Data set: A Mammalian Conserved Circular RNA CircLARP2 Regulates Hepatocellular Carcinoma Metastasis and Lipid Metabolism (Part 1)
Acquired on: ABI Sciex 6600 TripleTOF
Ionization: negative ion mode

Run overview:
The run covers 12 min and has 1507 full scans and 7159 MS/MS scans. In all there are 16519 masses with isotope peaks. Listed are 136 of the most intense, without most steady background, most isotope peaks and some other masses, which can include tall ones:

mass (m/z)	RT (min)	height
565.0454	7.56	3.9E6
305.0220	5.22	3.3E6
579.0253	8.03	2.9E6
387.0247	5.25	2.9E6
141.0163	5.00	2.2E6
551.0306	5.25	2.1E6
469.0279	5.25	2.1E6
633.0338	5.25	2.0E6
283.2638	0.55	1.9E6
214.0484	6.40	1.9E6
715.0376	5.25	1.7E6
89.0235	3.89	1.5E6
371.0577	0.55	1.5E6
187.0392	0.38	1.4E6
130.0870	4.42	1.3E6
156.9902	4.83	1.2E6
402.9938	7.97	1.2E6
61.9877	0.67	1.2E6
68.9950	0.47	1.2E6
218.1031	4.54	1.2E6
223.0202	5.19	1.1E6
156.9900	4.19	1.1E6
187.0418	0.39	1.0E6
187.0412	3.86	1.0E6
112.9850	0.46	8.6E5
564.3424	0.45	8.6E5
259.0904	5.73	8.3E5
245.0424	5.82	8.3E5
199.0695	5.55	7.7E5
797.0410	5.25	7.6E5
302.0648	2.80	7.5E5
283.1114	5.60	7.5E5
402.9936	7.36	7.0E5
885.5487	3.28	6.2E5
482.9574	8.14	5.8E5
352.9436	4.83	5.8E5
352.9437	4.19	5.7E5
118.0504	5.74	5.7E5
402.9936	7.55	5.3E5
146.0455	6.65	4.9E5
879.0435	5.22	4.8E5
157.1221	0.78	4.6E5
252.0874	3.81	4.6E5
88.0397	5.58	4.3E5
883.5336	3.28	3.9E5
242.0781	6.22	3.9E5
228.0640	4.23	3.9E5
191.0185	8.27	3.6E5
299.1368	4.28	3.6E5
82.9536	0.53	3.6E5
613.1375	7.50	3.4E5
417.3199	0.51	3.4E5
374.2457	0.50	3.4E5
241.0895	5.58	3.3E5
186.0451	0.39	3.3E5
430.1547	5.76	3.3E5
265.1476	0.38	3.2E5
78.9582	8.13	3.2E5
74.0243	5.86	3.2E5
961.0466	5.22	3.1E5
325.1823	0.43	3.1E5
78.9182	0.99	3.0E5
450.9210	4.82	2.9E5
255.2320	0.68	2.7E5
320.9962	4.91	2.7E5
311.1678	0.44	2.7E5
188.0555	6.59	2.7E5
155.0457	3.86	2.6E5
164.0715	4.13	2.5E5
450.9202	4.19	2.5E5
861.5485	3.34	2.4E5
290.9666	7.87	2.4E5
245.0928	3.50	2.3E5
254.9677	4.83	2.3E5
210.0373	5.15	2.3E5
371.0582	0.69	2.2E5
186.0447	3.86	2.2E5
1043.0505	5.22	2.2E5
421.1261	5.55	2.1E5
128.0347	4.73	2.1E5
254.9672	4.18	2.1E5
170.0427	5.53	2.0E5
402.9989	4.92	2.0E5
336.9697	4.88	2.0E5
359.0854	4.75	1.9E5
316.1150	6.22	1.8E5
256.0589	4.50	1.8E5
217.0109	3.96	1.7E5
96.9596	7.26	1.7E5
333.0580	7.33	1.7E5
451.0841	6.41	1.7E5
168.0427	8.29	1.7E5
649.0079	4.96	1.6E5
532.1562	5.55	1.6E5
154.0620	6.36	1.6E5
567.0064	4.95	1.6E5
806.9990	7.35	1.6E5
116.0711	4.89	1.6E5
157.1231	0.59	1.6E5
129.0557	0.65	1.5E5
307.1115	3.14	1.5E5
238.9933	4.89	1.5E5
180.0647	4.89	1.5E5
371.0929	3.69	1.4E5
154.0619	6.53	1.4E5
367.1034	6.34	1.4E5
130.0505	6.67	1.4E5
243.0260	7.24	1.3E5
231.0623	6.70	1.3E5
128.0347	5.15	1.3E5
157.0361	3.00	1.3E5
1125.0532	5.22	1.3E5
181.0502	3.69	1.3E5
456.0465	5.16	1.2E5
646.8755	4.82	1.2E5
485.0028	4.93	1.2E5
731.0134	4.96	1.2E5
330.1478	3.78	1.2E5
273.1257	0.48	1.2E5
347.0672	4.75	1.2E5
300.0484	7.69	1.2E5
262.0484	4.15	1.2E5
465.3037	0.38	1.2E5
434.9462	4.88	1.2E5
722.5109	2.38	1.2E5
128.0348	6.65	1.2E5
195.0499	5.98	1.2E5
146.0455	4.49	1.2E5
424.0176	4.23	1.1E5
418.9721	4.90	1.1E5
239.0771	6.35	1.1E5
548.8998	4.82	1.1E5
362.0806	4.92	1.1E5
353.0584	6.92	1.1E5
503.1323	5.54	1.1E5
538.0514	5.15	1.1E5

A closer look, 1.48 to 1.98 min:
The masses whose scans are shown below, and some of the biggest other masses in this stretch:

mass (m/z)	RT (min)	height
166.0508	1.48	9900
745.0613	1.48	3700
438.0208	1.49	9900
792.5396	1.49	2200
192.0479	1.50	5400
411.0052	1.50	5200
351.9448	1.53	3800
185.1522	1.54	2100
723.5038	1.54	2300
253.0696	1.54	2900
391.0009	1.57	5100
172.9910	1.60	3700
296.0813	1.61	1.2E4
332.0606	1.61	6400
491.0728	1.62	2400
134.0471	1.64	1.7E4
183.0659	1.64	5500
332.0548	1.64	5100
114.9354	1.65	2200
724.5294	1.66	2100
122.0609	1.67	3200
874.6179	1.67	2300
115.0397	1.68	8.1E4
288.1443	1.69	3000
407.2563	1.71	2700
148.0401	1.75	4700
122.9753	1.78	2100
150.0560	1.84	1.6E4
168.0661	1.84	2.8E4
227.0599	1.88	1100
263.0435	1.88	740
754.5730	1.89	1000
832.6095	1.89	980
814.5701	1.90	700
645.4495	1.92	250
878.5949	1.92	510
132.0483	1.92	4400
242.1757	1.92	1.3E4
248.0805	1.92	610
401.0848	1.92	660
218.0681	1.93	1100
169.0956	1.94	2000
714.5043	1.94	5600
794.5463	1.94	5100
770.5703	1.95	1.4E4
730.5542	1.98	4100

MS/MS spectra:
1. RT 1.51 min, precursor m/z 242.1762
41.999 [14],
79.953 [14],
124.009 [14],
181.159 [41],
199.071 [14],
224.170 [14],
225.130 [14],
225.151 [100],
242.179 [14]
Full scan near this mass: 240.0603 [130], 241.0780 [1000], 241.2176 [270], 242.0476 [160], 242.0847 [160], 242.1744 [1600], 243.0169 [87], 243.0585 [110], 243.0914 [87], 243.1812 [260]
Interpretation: Likely formula C13H25NO3 ([M-H]-, ion C13H24NO3-).

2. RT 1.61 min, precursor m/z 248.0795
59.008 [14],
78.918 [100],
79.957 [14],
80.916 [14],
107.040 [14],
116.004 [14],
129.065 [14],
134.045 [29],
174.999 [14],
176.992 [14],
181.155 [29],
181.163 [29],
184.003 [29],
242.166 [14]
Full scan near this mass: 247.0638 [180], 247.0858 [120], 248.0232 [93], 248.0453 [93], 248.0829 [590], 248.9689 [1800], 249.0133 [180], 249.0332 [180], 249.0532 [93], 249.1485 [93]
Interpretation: Composition C10H10N5O3-; not identified further. This scan alone may not settle the call. Much of the strong signal is not assigned to this ion.

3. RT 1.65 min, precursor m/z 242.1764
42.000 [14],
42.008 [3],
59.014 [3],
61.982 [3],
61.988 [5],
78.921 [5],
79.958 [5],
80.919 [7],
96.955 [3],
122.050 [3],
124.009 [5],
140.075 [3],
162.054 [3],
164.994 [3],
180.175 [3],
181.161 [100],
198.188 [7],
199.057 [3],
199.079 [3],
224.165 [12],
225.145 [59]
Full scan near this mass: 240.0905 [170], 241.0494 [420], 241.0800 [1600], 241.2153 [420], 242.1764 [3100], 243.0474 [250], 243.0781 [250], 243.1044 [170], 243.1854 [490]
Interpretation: Likely formula C13H25NO3 ([M-H]-, ion C13H24NO3-). This scan alone may not settle the call. Confidence 0.92.
Peak formulas, by exact mass: 42.000 CNO-; 181.161 C12H21O- (CH3NO2 lost); 224.165 C13H22NO2- (H2O lost)
Ranked candidates for C13H25NO3 [M-H]-: 13-amino-13-oxotridecanoic acid, NC(=O)CCCCCCCCCCCC(=O)O (in silico) (0.14); not listed (0.86)

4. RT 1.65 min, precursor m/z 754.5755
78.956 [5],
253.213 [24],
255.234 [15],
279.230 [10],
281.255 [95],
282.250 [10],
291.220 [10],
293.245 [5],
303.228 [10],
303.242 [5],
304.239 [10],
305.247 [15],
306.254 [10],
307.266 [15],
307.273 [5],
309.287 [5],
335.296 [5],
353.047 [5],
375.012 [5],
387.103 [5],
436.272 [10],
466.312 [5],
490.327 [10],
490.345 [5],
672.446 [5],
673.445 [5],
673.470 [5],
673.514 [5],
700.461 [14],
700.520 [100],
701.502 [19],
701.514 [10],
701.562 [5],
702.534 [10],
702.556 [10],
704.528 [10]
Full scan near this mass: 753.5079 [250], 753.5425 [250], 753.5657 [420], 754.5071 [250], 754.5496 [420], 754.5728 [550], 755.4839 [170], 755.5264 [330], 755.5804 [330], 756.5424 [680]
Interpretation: Tentatively the lipid PE O-38:3 (C43H82NO7P, [M-H]-). The spectrum may be mixed.

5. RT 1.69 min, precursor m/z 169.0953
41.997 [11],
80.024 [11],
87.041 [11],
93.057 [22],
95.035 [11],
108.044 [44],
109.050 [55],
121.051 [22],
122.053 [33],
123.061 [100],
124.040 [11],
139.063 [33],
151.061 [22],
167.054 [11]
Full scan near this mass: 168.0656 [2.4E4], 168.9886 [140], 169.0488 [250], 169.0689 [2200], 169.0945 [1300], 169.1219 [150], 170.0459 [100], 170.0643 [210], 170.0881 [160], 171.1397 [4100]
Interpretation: Low-mass fragments fit 95.035 C3H3N4-. The spectrum may be mixed.

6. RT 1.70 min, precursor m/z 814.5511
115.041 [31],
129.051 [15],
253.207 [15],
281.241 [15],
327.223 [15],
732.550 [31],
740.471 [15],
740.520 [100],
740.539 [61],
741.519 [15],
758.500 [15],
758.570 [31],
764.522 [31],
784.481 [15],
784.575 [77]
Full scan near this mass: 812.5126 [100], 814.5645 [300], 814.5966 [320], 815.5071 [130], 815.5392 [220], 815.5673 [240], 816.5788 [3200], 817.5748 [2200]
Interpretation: Best ion formula, uncertain: C44H81NO10P-.
Peak formulas, by exact mass: 115.041 C5H7O3-; 732.550 C40H79NO8P- (C4H2O2 lost); 740.520 C41H75NO8P- (C3H6O2 lost); 758.500 C40H73NO10P- (C4H8 lost)

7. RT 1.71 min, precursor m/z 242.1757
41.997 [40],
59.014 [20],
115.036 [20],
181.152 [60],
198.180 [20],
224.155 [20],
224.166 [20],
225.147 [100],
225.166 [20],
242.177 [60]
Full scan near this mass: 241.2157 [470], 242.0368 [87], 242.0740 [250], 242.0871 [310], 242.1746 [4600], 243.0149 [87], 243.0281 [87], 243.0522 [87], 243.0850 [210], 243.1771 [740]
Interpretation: Likely formula C13H25NO3 ([M-H]-, ion C13H24NO3-). This scan alone may not settle the call. Confidence 0.92.
Peak formulas, by exact mass: 41.997 CNO-; 59.014 C2H3O2-; 224.166 C13H22NO2- (H2O lost); 225.147 C13H21O3- (NH3 lost); 242.177 C13H24NO3- (precursor)
Ranked candidates for C13H25NO3 [M-H]-: 13-amino-13-oxotridecanoic acid, NC(=O)CCCCCCCCCCCC(=O)O (in silico) (0.14); not listed (0.86)

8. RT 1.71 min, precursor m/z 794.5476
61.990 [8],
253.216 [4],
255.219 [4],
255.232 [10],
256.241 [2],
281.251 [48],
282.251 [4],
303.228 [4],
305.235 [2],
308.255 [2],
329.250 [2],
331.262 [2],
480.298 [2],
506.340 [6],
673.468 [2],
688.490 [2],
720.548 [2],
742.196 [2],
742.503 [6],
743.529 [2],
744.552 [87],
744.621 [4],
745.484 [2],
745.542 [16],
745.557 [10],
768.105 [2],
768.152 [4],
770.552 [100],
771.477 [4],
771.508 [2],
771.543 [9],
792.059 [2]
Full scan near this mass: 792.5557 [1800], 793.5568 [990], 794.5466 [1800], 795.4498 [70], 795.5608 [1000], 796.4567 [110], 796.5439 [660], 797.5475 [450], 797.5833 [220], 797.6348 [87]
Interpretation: Best ion formula, uncertain: C42H82ClNO8P-. Another ion of the same compound would help confirm this.

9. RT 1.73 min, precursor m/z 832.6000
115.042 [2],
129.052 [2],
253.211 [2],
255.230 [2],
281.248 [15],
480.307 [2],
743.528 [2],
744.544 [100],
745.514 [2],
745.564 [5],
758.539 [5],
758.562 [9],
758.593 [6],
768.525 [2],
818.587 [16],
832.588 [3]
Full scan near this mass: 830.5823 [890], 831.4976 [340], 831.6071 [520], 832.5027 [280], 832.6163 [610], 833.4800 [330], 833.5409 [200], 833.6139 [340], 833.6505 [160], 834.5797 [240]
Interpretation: Best ion formula, uncertain: C45H87NO10P-. Confidence 0.68.
Peak formulas, by exact mass: 281.248 C18H33O2-; 758.562 C42H81NO8P- (C3H6O2 lost); 818.587 C44H85NO10P- (CH2 lost)

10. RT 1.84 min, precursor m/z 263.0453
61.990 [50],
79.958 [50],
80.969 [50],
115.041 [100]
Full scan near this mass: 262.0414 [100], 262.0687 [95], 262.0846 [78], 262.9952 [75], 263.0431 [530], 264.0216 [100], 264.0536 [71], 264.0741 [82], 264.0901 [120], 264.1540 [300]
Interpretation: Best ion formula, uncertain: C9H12ClN2O5-. Another ion of the same compound would help confirm this. Confidence 0.80.
Peak formulas, by exact mass: 115.041 C5H7O3-

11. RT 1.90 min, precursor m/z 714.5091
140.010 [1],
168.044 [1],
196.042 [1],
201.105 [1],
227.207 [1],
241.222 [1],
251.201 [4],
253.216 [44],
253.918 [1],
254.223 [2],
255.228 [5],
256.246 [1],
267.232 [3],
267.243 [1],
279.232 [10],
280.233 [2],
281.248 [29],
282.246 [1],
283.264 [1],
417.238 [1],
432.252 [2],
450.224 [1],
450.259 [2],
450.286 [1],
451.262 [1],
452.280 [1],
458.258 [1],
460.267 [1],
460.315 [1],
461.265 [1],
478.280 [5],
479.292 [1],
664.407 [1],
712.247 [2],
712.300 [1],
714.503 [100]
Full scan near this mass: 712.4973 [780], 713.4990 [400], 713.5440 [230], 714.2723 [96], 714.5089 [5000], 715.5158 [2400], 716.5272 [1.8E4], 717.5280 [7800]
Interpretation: Fragments are those of a phosphatidylethanolamine. Mass fits PE 16:1_18:1, C39H74NO8P, as [M-H]-.
Peak formulas, by exact mass: 251.201 C16H27O2-; 253.216 C16H29O2-; 267.232 C17H31O2-; 279.232 C18H31O2-; 281.248 C18H33O2-; 714.503 C39H73NO8P- (precursor)

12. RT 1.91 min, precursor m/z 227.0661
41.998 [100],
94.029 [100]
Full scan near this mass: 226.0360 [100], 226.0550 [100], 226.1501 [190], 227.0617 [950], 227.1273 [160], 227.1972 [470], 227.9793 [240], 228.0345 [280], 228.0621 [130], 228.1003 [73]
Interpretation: [M-H]- of C9H12N2O5; best candidate, uncertain: deoxyuridine, O=c1ccn(C2CC(O)C(CO)O2)c(=O)[nH]1. This scan alone may not settle the call. Confidence 0.57.
Peak formulas, by exact mass: 41.998 CNO-; 94.029 C5H4NO-
Ranked candidates for C9H12N2O5 [M-H]-: deoxyuridine, O=c1ccn(C2CC(O)C(CO)O2)c(=O)[nH]1 (0.57); O=c1ccn(C2COC(CO)C2O)c(=O)[nH]1 (0.03); not listed (0.40)

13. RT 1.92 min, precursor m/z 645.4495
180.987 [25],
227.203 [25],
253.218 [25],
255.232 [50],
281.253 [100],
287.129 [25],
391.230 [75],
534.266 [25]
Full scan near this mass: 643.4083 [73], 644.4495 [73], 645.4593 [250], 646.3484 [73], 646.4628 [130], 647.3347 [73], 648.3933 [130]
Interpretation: Composition C35H66O8P-; not identified further.

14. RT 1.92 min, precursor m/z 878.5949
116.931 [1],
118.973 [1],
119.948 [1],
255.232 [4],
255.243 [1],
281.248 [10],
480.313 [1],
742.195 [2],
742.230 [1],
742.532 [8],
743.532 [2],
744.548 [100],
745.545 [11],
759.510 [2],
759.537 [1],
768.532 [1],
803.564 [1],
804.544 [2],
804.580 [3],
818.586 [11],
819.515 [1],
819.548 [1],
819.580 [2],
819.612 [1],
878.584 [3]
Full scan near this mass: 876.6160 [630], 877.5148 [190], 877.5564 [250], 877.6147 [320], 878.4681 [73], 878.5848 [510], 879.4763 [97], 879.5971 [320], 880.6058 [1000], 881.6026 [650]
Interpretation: Tentatively the lipid PC 40:6 (C48H84NO8P, [M+HCOO]-). This scan alone may not settle the call. Confidence 0.59.
Peak formulas, by exact mass: 281.248 C18H33O2-; 878.584 C49H85NO10P- (precursor)

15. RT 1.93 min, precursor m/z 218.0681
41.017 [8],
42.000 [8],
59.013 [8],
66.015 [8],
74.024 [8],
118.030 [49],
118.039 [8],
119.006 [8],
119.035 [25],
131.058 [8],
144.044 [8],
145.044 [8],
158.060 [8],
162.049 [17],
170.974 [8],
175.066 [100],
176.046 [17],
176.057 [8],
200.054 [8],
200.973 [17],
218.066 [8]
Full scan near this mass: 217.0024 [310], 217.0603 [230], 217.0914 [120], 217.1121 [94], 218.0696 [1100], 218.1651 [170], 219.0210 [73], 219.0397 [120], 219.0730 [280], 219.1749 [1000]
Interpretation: Low-mass fragments fit 74.024 C2H4NO2-, 59.013 C2H3O2-.

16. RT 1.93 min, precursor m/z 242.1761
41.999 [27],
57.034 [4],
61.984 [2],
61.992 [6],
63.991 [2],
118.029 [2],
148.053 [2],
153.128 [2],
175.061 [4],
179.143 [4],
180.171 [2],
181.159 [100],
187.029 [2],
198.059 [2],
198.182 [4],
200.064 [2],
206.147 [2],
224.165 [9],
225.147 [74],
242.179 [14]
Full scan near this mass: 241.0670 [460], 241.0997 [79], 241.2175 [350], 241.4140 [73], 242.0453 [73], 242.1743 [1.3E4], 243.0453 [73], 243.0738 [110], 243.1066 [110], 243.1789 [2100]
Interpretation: Likely formula C13H25NO3 ([M-H]-, ion C13H24NO3-). Confidence 0.96.
Peak formulas, by exact mass: 41.999 CNO-; 181.159 C12H21O- (CH3NO2 lost); 224.165 C13H22NO2- (H2O lost); 225.147 C13H21O3- (NH3 lost)
Ranked candidates for C13H25NO3 [M-H]-: 13-amino-13-oxotridecanoic acid, NC(=O)CCCCCCCCCCCC(=O)O (in silico) (0.17); not listed (0.83)

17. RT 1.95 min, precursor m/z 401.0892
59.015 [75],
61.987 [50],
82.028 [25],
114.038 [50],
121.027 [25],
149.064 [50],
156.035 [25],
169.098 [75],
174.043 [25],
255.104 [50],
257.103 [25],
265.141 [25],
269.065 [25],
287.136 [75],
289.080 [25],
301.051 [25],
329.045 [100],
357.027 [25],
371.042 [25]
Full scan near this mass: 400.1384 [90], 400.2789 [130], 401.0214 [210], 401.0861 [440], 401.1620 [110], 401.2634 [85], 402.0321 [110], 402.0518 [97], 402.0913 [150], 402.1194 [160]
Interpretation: Low-mass fragments fit 59.015 C2H3O2-. The spectrum may be mixed.

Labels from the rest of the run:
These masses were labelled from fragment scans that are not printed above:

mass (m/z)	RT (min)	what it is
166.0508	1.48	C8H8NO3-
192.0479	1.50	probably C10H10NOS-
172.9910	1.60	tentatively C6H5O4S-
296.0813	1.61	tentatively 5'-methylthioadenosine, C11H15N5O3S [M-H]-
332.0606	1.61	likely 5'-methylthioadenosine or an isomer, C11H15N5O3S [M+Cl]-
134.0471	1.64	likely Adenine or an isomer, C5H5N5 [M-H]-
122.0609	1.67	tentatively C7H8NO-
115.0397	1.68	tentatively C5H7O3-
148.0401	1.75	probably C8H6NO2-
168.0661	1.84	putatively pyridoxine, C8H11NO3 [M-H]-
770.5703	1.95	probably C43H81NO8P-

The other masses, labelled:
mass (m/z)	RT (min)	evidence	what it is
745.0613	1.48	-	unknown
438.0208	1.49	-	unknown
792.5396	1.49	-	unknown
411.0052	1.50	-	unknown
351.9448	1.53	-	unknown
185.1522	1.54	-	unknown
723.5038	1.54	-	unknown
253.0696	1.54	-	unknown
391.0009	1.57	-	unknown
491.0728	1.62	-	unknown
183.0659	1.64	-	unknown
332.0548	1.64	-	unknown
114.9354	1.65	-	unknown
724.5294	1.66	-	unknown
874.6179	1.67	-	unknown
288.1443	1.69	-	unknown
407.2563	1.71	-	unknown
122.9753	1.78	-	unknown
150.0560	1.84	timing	probably [M-H-H2O]- of the molecule that gives 168.0661 (putatively pyridoxine)
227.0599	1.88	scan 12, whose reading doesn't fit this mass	unknown
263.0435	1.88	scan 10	tentatively C9H12ClN2O5-
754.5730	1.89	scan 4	tentatively PE O-38:3, C43H82NO7P [M-H]- (the spectrum may be mixed)
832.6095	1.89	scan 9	tentatively C45H87NO10P-
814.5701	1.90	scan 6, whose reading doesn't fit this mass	unknown
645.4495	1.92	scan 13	probably C35H66O8P-
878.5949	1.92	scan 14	tentatively PC 40:6, C48H84NO8P [M+HCOO]-
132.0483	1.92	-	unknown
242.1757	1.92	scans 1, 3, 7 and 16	probably C13H25NO3 [M-H]-
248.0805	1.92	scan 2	probably C10H10N5O3- (the spectrum may be mixed)
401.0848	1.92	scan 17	unknown
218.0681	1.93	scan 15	unknown
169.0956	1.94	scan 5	unknown
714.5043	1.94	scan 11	PE 16:1_18:1, C39H74NO8P [M-H]-
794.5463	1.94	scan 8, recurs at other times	tentatively C42H82ClNO8P- (perhaps background, or a peak's tail)
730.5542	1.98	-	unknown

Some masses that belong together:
- At 1.84 min, 2 masses probably come from one molecule, putatively pyridoxine (C8H11NO3): 168.0661 [M-H]- and 150.0560 [M-H-H2O]-.